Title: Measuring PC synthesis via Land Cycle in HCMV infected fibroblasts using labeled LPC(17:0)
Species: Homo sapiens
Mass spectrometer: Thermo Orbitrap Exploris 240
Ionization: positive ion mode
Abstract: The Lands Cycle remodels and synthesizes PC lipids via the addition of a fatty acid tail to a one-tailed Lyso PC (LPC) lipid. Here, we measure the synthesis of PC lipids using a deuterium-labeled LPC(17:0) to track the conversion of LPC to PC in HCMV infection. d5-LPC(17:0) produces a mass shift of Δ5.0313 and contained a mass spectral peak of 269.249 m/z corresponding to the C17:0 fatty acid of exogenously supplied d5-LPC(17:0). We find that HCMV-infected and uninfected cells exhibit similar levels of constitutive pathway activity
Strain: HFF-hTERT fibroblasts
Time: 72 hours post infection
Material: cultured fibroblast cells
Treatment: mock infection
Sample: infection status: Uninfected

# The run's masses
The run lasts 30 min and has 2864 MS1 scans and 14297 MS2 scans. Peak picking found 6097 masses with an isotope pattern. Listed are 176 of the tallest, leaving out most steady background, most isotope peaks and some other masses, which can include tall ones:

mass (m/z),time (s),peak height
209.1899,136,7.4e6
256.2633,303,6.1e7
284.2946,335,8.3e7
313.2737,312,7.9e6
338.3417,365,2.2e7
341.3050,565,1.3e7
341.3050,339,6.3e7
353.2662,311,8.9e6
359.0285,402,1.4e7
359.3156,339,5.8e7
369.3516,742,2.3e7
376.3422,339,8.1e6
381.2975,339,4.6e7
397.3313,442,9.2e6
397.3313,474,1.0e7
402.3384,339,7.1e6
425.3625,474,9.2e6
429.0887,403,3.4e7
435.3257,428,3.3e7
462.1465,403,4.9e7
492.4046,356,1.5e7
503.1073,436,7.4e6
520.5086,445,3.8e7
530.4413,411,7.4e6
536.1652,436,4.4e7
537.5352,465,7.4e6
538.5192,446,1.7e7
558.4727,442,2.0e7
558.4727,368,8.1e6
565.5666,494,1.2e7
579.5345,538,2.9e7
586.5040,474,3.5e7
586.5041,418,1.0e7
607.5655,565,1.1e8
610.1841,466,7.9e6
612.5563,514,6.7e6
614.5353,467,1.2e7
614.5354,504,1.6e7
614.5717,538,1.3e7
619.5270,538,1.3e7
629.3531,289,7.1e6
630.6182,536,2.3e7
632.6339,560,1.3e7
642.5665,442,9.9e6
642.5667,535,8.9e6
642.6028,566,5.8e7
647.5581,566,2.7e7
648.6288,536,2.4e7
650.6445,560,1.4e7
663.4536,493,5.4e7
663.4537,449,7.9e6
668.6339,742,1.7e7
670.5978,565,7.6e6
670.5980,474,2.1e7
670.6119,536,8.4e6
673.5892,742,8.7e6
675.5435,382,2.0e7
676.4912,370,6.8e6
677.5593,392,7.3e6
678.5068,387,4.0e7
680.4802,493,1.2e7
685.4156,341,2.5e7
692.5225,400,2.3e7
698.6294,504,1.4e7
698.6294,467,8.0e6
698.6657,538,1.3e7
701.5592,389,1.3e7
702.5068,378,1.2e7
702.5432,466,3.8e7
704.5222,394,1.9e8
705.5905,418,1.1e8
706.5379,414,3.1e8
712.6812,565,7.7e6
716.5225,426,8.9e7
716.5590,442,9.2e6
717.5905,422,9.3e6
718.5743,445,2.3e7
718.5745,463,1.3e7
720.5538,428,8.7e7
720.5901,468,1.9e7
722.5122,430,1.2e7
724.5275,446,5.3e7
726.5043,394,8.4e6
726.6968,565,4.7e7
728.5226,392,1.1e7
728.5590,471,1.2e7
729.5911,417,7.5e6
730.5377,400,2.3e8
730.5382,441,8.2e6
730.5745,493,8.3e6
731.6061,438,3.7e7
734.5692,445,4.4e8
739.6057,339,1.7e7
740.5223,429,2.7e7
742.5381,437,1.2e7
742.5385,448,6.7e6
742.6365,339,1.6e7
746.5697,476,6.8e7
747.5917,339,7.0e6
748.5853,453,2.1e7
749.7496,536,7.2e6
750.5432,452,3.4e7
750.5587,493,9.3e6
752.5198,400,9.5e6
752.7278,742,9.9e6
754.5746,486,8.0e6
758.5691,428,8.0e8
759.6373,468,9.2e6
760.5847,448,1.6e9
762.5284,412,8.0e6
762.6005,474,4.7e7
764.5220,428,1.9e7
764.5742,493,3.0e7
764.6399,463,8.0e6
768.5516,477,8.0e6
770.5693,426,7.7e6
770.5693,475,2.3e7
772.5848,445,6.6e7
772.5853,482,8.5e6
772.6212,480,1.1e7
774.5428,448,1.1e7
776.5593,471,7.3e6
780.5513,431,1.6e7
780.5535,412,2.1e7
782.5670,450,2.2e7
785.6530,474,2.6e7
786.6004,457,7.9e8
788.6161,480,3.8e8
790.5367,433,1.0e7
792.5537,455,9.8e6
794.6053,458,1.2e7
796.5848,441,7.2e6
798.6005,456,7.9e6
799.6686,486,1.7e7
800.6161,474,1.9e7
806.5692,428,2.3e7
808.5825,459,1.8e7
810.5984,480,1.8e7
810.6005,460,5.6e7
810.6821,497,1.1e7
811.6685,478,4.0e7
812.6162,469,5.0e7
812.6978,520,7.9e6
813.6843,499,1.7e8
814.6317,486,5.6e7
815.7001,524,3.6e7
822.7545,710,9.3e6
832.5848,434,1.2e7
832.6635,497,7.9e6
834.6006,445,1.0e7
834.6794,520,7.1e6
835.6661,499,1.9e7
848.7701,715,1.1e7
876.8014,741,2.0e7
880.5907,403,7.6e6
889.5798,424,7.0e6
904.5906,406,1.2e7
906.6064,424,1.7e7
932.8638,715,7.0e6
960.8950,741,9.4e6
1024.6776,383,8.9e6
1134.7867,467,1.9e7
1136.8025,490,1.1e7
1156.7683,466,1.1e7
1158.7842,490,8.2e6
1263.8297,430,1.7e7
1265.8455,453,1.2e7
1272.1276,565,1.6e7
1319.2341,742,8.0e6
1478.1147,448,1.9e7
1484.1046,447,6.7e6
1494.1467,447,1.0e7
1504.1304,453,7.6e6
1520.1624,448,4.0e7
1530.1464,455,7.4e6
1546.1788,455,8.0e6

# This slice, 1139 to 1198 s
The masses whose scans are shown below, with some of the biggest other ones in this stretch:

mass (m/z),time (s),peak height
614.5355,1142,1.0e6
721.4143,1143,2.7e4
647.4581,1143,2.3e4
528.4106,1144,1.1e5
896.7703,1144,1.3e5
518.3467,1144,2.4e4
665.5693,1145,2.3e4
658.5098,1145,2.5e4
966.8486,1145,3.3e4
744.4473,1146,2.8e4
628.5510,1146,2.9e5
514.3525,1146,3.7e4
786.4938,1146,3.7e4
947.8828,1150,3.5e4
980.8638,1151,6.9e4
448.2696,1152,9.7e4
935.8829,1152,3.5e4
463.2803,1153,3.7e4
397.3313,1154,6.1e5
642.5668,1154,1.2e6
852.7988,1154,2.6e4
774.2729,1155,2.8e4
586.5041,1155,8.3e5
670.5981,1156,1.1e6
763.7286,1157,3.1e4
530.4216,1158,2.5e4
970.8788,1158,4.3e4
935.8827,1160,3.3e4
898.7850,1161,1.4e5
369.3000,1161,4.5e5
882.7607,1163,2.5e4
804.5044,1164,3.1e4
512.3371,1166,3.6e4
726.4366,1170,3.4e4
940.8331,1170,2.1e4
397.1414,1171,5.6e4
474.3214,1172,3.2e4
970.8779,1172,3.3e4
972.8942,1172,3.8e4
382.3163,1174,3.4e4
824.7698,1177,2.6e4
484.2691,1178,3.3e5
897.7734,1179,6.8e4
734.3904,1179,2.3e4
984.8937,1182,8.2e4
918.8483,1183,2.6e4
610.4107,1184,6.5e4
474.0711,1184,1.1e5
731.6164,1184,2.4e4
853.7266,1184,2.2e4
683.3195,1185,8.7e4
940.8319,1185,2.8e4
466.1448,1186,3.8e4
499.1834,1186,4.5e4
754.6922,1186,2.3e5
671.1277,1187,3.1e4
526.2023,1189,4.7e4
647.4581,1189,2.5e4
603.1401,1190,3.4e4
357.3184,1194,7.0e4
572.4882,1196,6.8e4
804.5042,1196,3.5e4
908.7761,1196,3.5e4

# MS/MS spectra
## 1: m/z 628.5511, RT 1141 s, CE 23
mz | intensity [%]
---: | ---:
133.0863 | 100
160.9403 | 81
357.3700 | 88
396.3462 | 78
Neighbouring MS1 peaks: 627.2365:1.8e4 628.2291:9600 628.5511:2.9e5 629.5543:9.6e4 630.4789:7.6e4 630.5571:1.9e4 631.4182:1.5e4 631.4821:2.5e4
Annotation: The ion is C37H74NO6+.
Peak formulas, by exact mass: 396.3462 = C24H46NO3+

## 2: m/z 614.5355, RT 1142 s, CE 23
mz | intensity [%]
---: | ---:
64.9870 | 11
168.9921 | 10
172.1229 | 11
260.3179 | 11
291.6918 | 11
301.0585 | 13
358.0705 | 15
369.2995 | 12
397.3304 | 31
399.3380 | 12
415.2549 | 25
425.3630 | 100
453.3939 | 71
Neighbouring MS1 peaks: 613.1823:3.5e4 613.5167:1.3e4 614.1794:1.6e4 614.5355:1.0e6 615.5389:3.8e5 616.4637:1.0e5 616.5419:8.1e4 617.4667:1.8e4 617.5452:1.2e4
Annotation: Ion C36H72NO6+, likely [M+NH4]+ of C36H68O6; structure open. Likely class: Glycerolipids.
Peak formulas, by exact mass: 453.3939 = C28H53O4+; 425.3630 = C26H49O4+; 397.3304 = C24H45O4+; 369.2995 = C22H41O4+

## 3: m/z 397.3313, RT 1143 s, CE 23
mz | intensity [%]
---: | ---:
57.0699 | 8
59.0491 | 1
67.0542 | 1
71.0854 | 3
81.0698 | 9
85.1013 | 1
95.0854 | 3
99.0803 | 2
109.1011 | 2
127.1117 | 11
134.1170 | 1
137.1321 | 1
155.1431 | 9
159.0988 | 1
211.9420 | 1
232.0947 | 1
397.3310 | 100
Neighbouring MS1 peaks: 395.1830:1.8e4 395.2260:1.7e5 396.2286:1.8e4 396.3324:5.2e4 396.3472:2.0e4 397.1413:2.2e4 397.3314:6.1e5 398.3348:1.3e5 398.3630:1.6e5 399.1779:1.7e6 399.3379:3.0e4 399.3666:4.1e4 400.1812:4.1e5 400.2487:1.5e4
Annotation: The ion is C24H45O4+. Likely class: Fatty Acyls. May be an in-source fragment.
Peak formulas, by exact mass: 397.3310 = C24H45O4+ precursor; 155.1431 = C10H19O+; 137.1321 = C10H17+; 127.1117 = C8H15O+; 109.1011 = C8H13+; 99.0803 = C6H11O+; 95.0854 = C7H11+; 85.1013 = C6H13+; 81.0698 = C6H9+; 71.0854 = C5H11+; 67.0542 = C5H7+; 59.0491 = C3H7O+; 57.0699 = C4H9+

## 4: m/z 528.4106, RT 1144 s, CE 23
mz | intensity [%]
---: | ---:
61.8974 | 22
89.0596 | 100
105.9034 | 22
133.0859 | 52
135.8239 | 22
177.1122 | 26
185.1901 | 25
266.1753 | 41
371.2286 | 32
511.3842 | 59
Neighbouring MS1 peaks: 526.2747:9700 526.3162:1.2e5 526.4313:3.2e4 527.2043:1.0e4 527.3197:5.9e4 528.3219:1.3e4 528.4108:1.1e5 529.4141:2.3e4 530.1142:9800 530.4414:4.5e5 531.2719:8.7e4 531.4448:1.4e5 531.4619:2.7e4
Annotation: The ion is C26H58NO9+. Likely class: Organooxygen compounds.
Peak formulas, by exact mass: 511.3842 = C26H55O9+ (NH3 lost); 266.1753 = C15H24NO3+; 185.1901 = C12H25O+; 177.1122 = C8H17O4+; 133.0859 = C6H13O3+; 89.0596 = C4H9O2+

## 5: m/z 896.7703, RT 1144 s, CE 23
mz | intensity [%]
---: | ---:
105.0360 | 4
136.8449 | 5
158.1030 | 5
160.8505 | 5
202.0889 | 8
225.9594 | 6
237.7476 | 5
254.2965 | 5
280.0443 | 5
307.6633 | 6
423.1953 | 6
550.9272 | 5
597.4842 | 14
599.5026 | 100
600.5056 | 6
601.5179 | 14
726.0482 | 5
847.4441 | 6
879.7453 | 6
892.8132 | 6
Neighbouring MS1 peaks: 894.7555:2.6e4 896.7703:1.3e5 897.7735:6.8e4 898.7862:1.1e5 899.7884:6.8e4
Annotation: Level 3: TG 54:6 | C57H98O6 | [M+NH4]+.
Peak formulas, by exact mass: 879.7453 = C57H99O6+ (NH3 lost); 601.5179 = C39H69O4+; 599.5026 = C39H67O4+

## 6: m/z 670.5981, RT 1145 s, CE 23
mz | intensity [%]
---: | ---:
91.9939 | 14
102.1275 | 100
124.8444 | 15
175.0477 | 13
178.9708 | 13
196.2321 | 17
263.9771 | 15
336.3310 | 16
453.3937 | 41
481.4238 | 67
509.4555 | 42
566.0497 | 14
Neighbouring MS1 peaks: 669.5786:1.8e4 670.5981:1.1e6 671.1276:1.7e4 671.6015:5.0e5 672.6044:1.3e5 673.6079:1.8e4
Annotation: The ion is C40H80NO6+. Likely class: Glycerolipids.
Peak formulas, by exact mass: 509.4555 = C32H61O4+; 481.4238 = C30H57O4+; 453.3937 = C28H53O4+

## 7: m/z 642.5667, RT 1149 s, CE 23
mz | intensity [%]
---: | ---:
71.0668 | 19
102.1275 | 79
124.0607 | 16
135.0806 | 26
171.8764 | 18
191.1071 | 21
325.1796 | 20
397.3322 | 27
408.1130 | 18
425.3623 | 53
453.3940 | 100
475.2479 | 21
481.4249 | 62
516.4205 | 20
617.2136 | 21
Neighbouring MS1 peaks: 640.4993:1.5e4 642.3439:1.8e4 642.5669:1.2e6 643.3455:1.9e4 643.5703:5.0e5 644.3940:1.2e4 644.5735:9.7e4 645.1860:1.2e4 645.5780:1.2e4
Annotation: The ion is C38H76NO6+. Likely class: Glycerolipids.
Peak formulas, by exact mass: 481.4249 = C30H57O4+; 453.3940 = C28H53O4+; 425.3623 = C26H49O4+; 397.3322 = C24H45O4+; 191.1071 = C12H15O2+; 135.0806 = C9H11O+

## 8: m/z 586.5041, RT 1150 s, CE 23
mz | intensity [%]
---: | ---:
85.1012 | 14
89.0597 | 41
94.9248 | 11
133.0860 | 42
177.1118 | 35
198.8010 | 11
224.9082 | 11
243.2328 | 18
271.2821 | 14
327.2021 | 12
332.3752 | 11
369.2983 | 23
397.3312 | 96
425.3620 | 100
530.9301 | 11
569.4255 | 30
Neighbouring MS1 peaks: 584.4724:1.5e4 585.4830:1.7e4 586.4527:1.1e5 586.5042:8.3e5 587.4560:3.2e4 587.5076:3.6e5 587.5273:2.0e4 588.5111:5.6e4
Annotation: Best ion formula, uncertain: C34H68NO6+.
Peak formulas, by exact mass: 425.3620 = C26H49O4+; 397.3312 = C24H45O4+; 85.1012 = C6H13+

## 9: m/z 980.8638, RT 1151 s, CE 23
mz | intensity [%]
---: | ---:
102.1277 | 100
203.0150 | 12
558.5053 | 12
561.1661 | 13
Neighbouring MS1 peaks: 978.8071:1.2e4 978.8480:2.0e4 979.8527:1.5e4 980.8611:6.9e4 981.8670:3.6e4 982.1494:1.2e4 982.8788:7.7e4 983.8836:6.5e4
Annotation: Best ion formula, uncertain: C63H114NO6+.

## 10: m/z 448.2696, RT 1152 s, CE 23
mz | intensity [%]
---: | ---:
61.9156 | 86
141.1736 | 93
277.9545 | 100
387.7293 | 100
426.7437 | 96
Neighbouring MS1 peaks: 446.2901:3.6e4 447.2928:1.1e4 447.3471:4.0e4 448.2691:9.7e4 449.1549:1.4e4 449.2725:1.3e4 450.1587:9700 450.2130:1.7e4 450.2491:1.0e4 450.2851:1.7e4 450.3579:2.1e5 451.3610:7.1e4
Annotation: Best ion formula, uncertain: C25H38NO6+. This scan alone may not settle the call. Much of the strong signal is not assigned to this ion.

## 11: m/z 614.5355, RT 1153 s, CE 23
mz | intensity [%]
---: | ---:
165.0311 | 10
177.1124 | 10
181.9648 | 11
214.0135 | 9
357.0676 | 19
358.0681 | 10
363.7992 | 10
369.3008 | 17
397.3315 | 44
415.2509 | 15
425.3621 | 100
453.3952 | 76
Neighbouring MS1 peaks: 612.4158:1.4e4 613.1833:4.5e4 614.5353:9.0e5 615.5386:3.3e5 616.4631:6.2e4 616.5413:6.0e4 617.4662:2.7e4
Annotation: Ion C36H72NO6+, likely [M+NH4]+ of C36H68O6; structure open. Likely class: Glycerolipids.
Peak formulas, by exact mass: 425.3621 = C26H49O4+; 397.3315 = C24H45O4+; 369.3008 = C22H41O4+

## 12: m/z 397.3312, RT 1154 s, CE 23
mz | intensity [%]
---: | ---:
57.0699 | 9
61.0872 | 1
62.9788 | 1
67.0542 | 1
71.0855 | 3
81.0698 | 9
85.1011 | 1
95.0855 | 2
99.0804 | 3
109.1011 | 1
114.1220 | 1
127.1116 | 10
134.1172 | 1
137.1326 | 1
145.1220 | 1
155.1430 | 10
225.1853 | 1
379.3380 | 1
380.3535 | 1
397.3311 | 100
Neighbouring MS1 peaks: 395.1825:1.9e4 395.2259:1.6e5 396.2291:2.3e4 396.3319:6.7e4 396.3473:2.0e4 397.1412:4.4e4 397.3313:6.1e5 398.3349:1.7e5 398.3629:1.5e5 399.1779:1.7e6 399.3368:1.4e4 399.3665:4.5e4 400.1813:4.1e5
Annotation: The ion is C24H45O4+. Likely class: Fatty Acyls.
Peak formulas, by exact mass: 397.3311 = C24H45O4+ precursor; 225.1853 = C14H25O2+; 155.1430 = C10H19O+; 145.1220 = C8H17O2+; 137.1326 = C10H17+; 127.1116 = C8H15O+; 109.1011 = C8H13+; 99.0804 = C6H11O+; 95.0855 = C7H11+; 85.1011 = C6H13+; 81.0698 = C6H9+; 71.0855 = C5H11+; 67.0542 = C5H7+; 57.0699 = C4H9+

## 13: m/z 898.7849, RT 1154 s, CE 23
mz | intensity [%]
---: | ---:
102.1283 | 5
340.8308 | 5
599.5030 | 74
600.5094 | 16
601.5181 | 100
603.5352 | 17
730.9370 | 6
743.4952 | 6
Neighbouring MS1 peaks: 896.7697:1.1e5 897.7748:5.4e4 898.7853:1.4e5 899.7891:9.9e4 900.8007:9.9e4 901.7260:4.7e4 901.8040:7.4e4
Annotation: Level 3: TG 54:5 | C57H100O6 | [M+NH4]+.
Peak formulas, by exact mass: 603.5352 = C39H71O4+; 601.5181 = C39H69O4+; 600.5094 = C39H68O4+•; 599.5030 = C39H67O4+; 102.1283 = C6H16N+

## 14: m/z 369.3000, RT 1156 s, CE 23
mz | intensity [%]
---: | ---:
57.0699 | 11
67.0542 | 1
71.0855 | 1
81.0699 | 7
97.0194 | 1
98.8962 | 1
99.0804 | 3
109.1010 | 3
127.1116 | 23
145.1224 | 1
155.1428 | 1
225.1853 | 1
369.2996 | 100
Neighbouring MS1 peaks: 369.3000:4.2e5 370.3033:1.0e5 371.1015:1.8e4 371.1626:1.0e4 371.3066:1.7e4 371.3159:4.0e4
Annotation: The ion is C22H41O4+. Likely class: Fatty Acyls. May be an in-source fragment.
Peak formulas, by exact mass: 369.2996 = C22H41O4+ precursor; 155.1428 = C10H19O+; 145.1224 = C8H17O2+; 127.1116 = C8H15O+; 109.1010 = C8H13+; 99.0804 = C6H11O+; 81.0699 = C6H9+; 71.0855 = C5H11+; 67.0542 = C5H7+; 57.0699 = C4H9+

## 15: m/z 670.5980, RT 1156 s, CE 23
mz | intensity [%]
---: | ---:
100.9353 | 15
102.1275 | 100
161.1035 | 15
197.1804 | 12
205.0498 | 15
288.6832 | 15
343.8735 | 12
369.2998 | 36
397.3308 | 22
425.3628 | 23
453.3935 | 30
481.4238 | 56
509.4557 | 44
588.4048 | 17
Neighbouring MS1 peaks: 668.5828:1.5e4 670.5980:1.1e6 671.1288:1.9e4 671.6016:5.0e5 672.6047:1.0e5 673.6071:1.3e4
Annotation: The ion is C40H80NO6+. Likely class: Glycerolipids.
Peak formulas, by exact mass: 509.4557 = C32H61O4+; 481.4238 = C30H57O4+; 453.3935 = C28H53O4+; 425.3628 = C26H49O4+; 397.3308 = C24H45O4+; 369.2998 = C22H41O4+

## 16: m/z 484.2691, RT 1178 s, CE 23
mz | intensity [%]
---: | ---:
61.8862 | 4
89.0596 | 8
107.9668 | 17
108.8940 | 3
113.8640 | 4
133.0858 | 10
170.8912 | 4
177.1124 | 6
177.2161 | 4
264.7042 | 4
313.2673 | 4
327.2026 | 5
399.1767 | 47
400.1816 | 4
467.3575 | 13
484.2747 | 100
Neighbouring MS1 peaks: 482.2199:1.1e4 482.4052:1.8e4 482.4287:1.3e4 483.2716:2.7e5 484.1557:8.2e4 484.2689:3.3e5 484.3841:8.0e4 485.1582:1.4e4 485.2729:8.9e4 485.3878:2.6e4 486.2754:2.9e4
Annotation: Formula: undetermined. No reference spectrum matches.

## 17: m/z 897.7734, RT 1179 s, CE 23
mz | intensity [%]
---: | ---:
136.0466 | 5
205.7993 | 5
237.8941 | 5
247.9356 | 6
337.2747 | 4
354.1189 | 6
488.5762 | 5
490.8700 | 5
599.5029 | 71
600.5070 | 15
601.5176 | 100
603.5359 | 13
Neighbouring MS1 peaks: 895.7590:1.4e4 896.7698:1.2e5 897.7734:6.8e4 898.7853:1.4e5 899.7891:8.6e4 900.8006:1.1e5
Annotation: Best ion formula, uncertain: C57H102NO6+.

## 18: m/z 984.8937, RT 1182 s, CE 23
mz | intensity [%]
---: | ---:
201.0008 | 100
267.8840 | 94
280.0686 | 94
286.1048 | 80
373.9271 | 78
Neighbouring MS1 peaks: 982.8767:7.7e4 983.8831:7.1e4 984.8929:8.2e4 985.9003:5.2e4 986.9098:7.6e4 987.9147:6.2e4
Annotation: Best ion formula, uncertain: C63H118NO6+. This scan alone may not settle the call. Much of the strong signal is not assigned to this ion.

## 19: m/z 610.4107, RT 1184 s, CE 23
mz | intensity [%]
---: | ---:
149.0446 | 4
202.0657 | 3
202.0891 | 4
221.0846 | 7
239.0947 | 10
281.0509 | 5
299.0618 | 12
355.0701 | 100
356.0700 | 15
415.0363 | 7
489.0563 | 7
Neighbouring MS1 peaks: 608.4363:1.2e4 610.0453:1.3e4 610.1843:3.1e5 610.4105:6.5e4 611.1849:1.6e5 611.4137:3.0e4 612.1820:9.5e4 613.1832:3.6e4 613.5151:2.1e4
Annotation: Likely siloxane background ion. The spectrum may be mixed.

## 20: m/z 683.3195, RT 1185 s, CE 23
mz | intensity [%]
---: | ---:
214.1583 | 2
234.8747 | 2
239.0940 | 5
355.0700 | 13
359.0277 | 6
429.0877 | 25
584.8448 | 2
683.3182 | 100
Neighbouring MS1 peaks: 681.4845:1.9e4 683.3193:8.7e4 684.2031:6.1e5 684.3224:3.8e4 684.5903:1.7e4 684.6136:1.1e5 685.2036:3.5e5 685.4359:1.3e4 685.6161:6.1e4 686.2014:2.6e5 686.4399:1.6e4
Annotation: Likely siloxane background ion.

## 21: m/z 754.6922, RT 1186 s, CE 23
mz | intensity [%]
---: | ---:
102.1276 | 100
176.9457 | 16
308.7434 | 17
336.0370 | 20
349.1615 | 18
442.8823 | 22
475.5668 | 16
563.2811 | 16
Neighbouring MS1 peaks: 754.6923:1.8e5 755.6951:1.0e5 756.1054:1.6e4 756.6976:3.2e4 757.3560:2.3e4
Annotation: Best ion formula, uncertain: C46H92NO6+.

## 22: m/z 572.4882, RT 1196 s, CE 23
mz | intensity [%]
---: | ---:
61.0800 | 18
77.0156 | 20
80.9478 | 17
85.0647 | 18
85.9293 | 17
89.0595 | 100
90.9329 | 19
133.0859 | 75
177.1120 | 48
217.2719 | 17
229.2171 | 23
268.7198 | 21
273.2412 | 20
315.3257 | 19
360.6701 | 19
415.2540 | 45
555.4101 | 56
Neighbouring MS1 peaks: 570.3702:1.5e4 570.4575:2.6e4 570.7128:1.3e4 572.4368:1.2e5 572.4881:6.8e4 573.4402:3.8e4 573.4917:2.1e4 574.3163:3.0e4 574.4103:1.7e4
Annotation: Best ion formula, uncertain: C33H66NO6+. The spectrum may be mixed.
Peak formulas, by exact mass: 315.3257 = C20H43O2+; 229.2171 = C14H29O2+; 85.0647 = C5H9O+

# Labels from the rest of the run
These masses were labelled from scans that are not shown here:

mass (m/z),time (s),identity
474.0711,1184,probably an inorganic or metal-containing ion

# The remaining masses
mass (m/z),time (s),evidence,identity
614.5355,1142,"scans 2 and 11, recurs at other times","probably C36H68O6 [M+NH4]+ (perhaps background, or a peak's tail)"
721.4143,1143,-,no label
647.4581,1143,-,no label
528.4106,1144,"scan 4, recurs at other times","C26H58NO9+ (perhaps background, or a peak's tail)"
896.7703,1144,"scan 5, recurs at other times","TG 54:6, C57H98O6 [M+NH4]+ (perhaps background, or a peak's tail)"
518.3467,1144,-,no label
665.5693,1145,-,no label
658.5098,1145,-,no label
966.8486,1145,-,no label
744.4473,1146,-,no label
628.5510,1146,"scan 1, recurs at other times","C37H74NO6+ (perhaps background, or a peak's tail)"
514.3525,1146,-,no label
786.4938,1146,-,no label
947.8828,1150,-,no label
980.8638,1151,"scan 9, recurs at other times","tentatively C63H114NO6+ (perhaps background, or a peak's tail)"
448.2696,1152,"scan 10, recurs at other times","tentatively C25H38NO6+ (the spectrum may be mixed) (perhaps background, or a peak's tail)"
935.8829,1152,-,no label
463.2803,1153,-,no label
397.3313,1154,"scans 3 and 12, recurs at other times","C24H45O4+ (perhaps background, or a peak's tail)"
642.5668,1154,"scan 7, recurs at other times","C38H76NO6+ (perhaps background, or a peak's tail)"
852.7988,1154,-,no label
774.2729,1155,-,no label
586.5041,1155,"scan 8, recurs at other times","tentatively C34H68NO6+ (perhaps background, or a peak's tail)"
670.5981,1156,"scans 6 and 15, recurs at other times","C40H80NO6+ (perhaps background, or a peak's tail)"
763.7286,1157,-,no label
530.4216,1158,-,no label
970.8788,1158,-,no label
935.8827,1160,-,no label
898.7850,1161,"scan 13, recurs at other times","TG 54:5, C57H100O6 [M+NH4]+ (perhaps background, or a peak's tail)"
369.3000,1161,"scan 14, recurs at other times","C22H41O4+ (perhaps background, or a peak's tail)"
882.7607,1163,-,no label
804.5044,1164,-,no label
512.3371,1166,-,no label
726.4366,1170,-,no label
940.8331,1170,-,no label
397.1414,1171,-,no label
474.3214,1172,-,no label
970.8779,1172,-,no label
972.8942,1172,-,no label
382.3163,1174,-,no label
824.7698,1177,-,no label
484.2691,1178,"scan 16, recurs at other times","no label (perhaps background, or a peak's tail)"
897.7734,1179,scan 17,perhaps an isotope peak of C57H102NO6+
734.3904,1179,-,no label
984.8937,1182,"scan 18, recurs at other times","tentatively C63H118NO6+ (the spectrum may be mixed) (perhaps background, or a peak's tail)"
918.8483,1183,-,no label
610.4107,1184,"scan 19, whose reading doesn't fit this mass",no label
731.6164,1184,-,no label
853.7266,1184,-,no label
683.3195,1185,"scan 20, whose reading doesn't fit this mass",no label
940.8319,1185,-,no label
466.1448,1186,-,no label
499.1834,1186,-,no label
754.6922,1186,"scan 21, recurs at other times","tentatively C46H92NO6+ (perhaps background, or a peak's tail)"
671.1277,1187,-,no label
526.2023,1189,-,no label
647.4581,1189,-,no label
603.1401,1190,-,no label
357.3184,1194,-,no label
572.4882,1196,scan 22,tentatively C33H66NO6+ (the spectrum may be mixed)
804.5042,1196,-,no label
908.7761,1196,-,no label